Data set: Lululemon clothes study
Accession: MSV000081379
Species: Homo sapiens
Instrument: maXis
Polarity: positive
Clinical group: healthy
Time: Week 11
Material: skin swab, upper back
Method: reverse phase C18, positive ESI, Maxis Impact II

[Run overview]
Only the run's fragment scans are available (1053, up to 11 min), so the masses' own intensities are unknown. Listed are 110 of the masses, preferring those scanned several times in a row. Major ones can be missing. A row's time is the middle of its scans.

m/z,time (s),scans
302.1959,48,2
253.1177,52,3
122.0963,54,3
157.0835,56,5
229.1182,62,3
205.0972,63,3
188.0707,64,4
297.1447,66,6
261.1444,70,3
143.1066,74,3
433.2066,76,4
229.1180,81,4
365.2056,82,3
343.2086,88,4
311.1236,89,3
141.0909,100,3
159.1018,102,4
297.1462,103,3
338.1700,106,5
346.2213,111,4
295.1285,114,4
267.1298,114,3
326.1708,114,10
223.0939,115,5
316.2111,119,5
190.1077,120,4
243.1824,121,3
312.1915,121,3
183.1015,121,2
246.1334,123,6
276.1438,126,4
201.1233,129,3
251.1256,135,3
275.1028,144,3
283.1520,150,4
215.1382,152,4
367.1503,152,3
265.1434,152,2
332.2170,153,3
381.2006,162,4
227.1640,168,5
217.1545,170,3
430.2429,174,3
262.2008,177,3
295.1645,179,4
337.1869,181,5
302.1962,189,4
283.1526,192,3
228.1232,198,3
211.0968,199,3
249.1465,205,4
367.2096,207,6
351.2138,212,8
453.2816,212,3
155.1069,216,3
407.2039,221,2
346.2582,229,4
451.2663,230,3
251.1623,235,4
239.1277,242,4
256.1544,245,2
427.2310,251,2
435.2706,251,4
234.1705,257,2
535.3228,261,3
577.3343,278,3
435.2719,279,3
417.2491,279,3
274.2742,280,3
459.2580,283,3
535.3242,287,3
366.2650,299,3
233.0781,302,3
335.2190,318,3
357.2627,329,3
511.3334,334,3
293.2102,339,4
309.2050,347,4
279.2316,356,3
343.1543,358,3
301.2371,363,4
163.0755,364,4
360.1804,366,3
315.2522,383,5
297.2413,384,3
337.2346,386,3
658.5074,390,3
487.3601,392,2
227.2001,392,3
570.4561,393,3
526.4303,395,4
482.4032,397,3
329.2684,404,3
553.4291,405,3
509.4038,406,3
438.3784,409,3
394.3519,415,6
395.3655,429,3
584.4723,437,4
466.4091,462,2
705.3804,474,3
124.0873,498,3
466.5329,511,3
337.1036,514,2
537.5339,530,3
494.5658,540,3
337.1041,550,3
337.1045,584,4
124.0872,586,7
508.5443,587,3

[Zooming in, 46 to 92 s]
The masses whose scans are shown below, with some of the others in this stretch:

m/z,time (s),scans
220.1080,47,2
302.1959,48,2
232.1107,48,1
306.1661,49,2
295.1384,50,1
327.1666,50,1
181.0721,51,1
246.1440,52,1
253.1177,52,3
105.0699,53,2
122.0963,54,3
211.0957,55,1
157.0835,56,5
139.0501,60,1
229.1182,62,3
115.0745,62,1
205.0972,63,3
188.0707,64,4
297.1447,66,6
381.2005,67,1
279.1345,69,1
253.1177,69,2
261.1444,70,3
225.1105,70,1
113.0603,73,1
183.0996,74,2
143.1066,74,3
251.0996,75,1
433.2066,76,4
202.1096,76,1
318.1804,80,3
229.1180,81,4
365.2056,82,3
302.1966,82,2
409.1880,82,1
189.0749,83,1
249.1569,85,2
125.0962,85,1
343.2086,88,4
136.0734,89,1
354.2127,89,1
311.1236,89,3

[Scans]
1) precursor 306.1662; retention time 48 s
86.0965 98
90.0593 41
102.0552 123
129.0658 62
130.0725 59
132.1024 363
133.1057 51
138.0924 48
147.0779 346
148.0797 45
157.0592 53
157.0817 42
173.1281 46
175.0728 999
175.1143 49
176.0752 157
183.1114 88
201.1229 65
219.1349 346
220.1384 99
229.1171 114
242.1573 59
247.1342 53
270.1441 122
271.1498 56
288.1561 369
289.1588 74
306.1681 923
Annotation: Ion C12H24N3O6+, likely [M+H]+ of C12H23N3O6; structure open.
Annotated peaks: 86.0965: C5H12N+; 102.0552: C4H8NO2+; 129.0658: C5H9N2O2+; 132.1024: C6H14NO2+; 138.0924: C8H12NO+; 147.0779: C5H11N2O3+; 157.0592: C6H9N2O3+; 173.1281: C8H17N2O2+; 175.0728: C6H11N2O4+; 183.1114: C9H15N2O2+; 201.1229: C9H17N2O3+; 219.1349: C9H19N2O4+ (loss of C3H5NO2); 229.1171: C10H17N2O4+ (loss of C2H7NO2); 270.1441: C12H20N3O4+ (loss of 2 H2O); 288.1561: C12H22N3O5+ (loss of H2O); 306.1681: C12H24N3O6+ (precursor)

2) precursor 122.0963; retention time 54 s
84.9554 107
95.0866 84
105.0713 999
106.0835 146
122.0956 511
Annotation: Composition C8H12N+; not identified further.
Annotated peaks: 95.0866: C7H11+ (loss of HCN); 105.0713: C8H9+ (loss of NH3); 122.0956: C8H12N+ (precursor)

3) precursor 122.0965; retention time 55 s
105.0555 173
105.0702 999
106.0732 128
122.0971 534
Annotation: Composition C8H12N+; not identified further.
Annotated peaks: 105.0702: C8H9+ (loss of NH3); 122.0971: C8H12N+ (precursor)

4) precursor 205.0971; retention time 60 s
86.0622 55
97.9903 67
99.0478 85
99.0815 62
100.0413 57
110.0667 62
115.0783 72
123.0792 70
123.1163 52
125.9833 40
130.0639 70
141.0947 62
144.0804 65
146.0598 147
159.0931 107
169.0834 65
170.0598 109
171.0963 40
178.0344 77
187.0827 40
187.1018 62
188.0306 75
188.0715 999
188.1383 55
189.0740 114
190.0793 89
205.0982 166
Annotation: Ion C11H13N2O2+, likely [M+H]+ of C11H12N2O2; structure open.
Annotated peaks: 123.0792: C8H11O+ (loss of C3H2N2O); 130.0639: C9H8N+ (loss of C2H5NO2); 144.0804: C10H10N+ (loss of CH3NO2); 146.0598: C9H8NO+ (loss of C2H5NO); 159.0931: C10H11N2+ (loss of CH2O2); 170.0598: C11H8NO+ (loss of H2O + NH3); 188.0715: C11H10NO2+ (loss of NH3); 205.0982: C11H13N2O2+ (precursor)
Possible structures for C11H12N2O2 [M+H]+ (probability): Tryptophan, NC(Cc1c[nH]c2ccccc12)C(=O)O (24%); 2-(1H-indol-3-ylmethylamino)acetic acid, O=C(O)CNCc1c[nH]c2ccccc12 (5%); not listed (71%)

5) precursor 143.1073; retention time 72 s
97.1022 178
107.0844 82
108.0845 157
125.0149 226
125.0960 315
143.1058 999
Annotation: Ion C8H15O2+, likely [M+H]+ of C8H14O2; structure open.
Annotated peaks: 97.1022: C7H13+ (loss of CH2O2); 107.0844: C8H11+ (loss of 2 H2O); 125.0960: C8H13O+ (loss of H2O); 143.1058: C8H15O2+ (precursor)
Possible structures for C8H14O2 [M+H]+ (probability): CCCC1CCCC(=O)O1 (25%); gamma-Octanolactone, CCCCC1CCC(=O)O1 (15%); 4-butyl-2-methylidene-1,3-dioxolane, C=C1OCC(CCCC)O1 (9%); not listed (51%)

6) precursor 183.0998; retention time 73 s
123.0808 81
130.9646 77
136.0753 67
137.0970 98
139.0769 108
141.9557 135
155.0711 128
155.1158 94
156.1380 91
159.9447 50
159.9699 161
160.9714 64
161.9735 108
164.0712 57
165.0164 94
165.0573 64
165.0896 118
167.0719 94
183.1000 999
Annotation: Ion formula probably C10H15O3+. A better scan would help confirm this.

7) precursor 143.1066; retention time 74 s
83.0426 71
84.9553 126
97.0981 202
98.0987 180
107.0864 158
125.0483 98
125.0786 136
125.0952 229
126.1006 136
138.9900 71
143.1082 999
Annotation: Ion C8H15O2+, likely [M+H]+ of C8H14O2; structure open.

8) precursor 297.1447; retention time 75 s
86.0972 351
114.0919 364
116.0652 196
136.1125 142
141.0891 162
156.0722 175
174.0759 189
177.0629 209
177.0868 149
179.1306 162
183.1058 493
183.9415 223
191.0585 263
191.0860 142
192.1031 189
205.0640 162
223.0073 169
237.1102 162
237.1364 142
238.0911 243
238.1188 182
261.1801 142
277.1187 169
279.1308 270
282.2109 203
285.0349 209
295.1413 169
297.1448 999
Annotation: By mass alone: 86.0972 C5H12N+. Candidate ion formulas, none certain: C14H21N2O5+, score 0.37. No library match.

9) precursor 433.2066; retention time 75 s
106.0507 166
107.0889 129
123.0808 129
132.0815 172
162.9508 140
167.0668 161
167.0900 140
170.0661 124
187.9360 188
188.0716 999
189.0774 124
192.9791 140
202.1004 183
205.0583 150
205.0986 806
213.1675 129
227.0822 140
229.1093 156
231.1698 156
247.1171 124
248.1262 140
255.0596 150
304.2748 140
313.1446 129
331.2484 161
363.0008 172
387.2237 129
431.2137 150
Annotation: Ion formula probably C26H29N2O4+. A better scan would help confirm this.
Annotated peaks: 106.0507: C3H8NO3+; 123.0808: C8H11O+; 132.0815: C9H10N+; 188.0716: C11H10NO2+; 205.0986: C11H13N2O2+; 227.0822: C13H11N2O2+; 248.1262: C14H18NO3+; 313.1446: C19H21O4+

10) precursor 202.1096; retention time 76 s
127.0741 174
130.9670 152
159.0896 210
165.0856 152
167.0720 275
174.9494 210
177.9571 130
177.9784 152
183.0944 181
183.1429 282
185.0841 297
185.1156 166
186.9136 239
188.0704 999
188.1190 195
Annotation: Losses from the precursor: NH3 to 185.0841, H2O + NH3 to 167.0720. Formula: undetermined. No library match.

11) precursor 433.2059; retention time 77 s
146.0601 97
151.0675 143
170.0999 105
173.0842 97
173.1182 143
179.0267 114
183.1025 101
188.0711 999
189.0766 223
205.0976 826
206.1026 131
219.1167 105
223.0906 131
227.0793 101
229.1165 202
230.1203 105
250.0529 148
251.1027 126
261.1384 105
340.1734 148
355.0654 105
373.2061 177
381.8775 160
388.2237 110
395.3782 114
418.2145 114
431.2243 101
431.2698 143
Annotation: Ion C21H29N4O6+, likely [M+H]+ of C21H28N4O6; structure open. A better scan would help confirm this.
Annotated peaks: 146.0601: C9H8NO+; 173.1182: C9H17O3+; 183.1025: C10H15O3+; 188.0711: C11H10NO2+; 205.0976: C11H13N2O2+; 219.1167: C17H15+; 223.0906: C7H15N2O6+; 230.1203: C14H16NO2+; 251.1027: C12H15N2O4+; 261.1384: C18H17N2+; 340.1734: C17H26NO6+ (loss of C4H3N3)

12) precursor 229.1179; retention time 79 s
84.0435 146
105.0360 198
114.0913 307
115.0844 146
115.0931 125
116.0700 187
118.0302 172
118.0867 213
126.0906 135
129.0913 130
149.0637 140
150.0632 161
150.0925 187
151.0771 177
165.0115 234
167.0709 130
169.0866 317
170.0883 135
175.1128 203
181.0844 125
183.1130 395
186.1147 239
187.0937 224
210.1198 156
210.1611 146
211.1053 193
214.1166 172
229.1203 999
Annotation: Ion formula probably C10H17N2O4+.
Annotated peaks: 84.0435: C4H6NO+; 114.0913: C6H12NO+; 116.0700: C5H10NO2+; 118.0302: C7H4NO+; 118.0867: C5H12NO2+; 126.0906: C7H12NO+; 129.0913: C7H13O2+; 150.0925: C9H12NO+ (loss of CH5NO3); 151.0771: C9H11O2+ (loss of CH6N2O2); 167.0709: C9H11O3+ (loss of CH6N2O); 169.0866: C9H13O3+ (loss of CH4N2O); 183.1130: C9H15N2O2+ (loss of CH2O2); 186.1147: C9H16NO3+ (loss of HNCO); 211.1053: C10H15N2O3+ (loss of H2O); 229.1203: C10H17N2O4+ (precursor)
Possible structures for C10H16N2O4 [M+H]+ (probability): Pyroglutamylvaline, CC(C)C(NC(=O)C1CCC(=O)N1)C(=O)O (18%); not listed (82%)

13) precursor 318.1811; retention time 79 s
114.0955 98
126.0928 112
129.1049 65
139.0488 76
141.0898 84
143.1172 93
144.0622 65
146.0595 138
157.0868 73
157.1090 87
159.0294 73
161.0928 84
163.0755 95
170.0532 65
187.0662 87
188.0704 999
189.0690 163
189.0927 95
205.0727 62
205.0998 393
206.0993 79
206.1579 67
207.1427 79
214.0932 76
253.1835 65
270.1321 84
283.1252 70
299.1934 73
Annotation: [M+H]+ of C17H23N3O3; a weak lead is Leu-Trp, CC(C)CC(N)C(=O)NC(Cc1c[nH]c2ccccc12)C(=O)O or something close to it.
Annotated peaks: 126.0928: C7H12NO+; 139.0488: C6H7N2O2+; 143.1172: C7H15N2O+; 146.0595: C9H8NO+; 157.0868: C8H13O3+; 161.0928: C6H13N2O3+; 163.0755: C10H11O2+; 188.0704: C11H10NO2+; 189.0690: C15H9+; 189.0927: C12H13O2+; 205.0998: C16H13+

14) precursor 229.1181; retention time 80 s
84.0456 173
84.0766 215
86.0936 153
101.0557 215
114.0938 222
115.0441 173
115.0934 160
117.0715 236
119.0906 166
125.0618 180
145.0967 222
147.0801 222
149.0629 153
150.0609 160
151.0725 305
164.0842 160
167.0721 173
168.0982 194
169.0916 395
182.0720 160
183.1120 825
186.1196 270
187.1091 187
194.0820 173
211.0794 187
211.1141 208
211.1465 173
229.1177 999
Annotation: Composition C10H17N2O4+; not identified further. A better scan would help confirm this.

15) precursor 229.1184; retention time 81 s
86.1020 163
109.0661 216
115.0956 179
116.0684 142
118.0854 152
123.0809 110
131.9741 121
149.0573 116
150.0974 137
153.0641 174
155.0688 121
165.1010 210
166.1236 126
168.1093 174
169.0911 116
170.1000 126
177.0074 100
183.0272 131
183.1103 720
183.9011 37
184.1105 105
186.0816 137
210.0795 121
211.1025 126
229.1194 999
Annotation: Composition C10H17N2O4+; not identified further. A better scan would help confirm this.

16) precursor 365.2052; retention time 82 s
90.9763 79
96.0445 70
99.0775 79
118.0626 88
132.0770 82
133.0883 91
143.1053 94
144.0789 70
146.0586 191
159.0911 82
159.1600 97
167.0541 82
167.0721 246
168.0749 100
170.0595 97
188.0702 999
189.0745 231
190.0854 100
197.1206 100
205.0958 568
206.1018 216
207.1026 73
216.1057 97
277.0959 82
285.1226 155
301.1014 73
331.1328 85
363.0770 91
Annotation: By mass alone: 159.1600 C7H19N4+. Candidate ion formulas, none certain: C19H29N2O5+, score 0.15. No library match.

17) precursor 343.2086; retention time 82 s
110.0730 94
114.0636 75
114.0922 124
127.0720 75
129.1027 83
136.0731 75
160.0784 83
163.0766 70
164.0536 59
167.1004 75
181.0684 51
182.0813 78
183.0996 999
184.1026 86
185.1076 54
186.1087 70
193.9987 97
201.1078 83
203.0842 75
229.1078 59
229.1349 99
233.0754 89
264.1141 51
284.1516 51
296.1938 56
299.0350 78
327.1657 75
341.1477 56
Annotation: Composition C16H32NaO6+; not identified further. A better scan would help confirm this.
Annotated peaks: 127.0720: C5H12NaO2+; 163.0766: C10H11O2+; 201.1078: C8H18NaO4+

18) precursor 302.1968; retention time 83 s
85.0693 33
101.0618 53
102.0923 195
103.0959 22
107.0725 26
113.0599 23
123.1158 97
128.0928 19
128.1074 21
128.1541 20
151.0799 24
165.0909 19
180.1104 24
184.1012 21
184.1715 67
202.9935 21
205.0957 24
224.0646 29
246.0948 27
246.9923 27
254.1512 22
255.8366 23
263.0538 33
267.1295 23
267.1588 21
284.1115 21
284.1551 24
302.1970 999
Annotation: [M+H]+ of C15H27NO5; best candidate, uncertain: CC1(C)CC(OC(=O)CCC(=O)O)CC(C)(C)N1CCO. A better scan would help confirm this.
Annotated peaks: 102.0923: C5H12NO+; 113.0599: C6H9O2+; 123.1158: C9H15+; 128.1074: C7H14NO+; 165.0909: C10H13O2+; 184.1715: C11H22NO+; 267.1588: C15H23O4+ (loss of H2O + NH3); 302.1970: C15H28NO5+ (precursor)
Possible structures for C15H27NO5 [M+H]+ (probability): CC1(C)CC(OC(=O)CCC(=O)O)CC(C)(C)N1CCO (57%); CC1(C)CC(O)CC(C)(C)N1CCOC(=O)CCC(=O)O (4%); CCON1C(C)(C)CC(OC(=O)CCC(=O)O)CC1(C)C (3%); CC(O)N1C(C)(C)CC(OC(=O)CCC(=O)O)CC1(C)C (3%); not listed (33%)

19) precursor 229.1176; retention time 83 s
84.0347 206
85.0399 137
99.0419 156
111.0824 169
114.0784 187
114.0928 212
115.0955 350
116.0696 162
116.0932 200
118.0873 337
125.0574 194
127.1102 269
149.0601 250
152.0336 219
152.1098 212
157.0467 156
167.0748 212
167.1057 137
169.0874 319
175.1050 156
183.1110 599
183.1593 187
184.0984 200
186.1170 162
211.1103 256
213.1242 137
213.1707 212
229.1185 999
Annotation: Ion C10H17N2O4+, likely [M+H]+ of C10H16N2O4; structure open. A better scan would help confirm this.
Annotated peaks: 85.0399: C3H5N2O+; 111.0824: C7H11O+; 114.0928: C6H12NO+; 116.0696: C5H10NO2+; 118.0873: C5H12NO2+; 125.0574: C2H9N2O4+; 127.1102: C8H15O+; 149.0601: C9H9O2+; 152.0336: C7H6NO3+; 169.0874: C9H13O3+ (loss of CH4N2O); 183.1110: C9H15N2O2+ (loss of CH2O2); 184.0984: C9H14NO3+ (loss of CH3NO); 211.1103: C10H15N2O3+ (loss of H2O); 229.1185: C10H17N2O4+ (precursor)
Possible structures for C10H16N2O4 [M+H]+ (probability): Pyroglutamylvaline, CC(C)C(NC(=O)C1CCC(=O)N1)C(=O)O (35%); not listed (65%)

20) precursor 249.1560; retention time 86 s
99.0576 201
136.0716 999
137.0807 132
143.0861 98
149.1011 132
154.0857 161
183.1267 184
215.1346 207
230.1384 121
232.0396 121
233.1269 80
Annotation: Composition C12H22N2NaO2+; not identified further. A better scan would help confirm this.
Annotated peaks: 136.0716: C6H11NNaO+; 143.0861: C11H11+; 233.1269: C11H18N2NaO2+ (loss of CH4)

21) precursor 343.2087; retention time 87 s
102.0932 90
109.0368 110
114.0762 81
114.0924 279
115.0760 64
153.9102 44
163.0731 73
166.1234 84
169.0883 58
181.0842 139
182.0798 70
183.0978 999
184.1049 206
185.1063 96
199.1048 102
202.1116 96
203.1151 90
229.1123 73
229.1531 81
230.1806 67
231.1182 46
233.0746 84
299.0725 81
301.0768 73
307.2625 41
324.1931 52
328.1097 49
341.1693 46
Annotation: Composition C16H32NaO6+; not identified further. A better scan would help confirm this.
Annotated peaks: 115.0760: C6H11O2+; 183.0978: C8H16NaO3+; 231.1182: C9H20NaO5+

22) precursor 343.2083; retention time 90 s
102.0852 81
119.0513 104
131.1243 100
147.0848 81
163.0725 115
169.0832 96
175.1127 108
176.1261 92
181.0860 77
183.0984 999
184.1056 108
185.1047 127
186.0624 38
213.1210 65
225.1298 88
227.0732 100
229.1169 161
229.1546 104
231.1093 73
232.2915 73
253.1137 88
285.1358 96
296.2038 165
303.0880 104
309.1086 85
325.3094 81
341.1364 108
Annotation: Ion formula probably C16H32NaO6+.
Annotated peaks: 169.0832: C7H14NaO3+; 175.1127: C12H15O+; 181.0860: C10H13O3+; 183.0984: C8H16NaO3+

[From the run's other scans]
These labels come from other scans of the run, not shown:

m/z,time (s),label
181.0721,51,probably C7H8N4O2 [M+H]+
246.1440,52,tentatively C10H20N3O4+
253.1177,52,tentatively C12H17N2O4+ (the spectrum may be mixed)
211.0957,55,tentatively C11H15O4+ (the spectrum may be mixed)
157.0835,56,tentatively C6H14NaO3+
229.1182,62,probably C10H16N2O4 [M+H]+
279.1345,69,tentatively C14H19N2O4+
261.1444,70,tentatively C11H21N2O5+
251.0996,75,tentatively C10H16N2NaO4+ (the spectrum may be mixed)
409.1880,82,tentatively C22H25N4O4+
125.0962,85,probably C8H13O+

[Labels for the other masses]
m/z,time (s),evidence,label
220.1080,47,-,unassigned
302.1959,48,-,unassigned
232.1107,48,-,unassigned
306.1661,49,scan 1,probably C12H23N3O6 [M+H]+
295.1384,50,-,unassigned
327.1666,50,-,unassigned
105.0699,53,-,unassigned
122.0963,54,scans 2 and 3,C8H12N+
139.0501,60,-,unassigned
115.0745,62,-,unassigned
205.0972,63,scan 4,probably C11H12N2O2 [M+H]+
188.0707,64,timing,probably [M+H-NH3]+ of the molecule that gives 205.0972 (C11H12N2O2)
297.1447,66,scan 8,unassigned
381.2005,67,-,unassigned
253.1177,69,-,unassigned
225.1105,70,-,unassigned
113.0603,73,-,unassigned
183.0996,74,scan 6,tentatively C10H15O3+
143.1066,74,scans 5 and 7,probably C8H14O2 [M+H]+
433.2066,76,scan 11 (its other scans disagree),probably C21H28N4O6 [M+H]+
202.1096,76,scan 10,unassigned
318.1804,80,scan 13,"tentatively Leu-Trp or an isomer, C17H23N3O3 [M+H]+"
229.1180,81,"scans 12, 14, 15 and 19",probably C10H16N2O4 [M+H]+
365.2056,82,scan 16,unassigned
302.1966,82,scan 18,"tentatively CC1(C)CC(OC(=O)CCC(=O)O)CC(C)(C)N1CCO, C15H27NO5 [M+H]+, usually a lab contaminant"
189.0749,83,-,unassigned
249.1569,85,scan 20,probably C12H22N2NaO2+
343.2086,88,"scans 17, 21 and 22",probably C16H32NaO6+
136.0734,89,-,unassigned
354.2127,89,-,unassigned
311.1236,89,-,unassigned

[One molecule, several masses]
- At 63 s, 2 masses probably come from one molecule, C11H12N2O2: 205.0972 [M+H]+ and 188.0707 [M+H-NH3]+.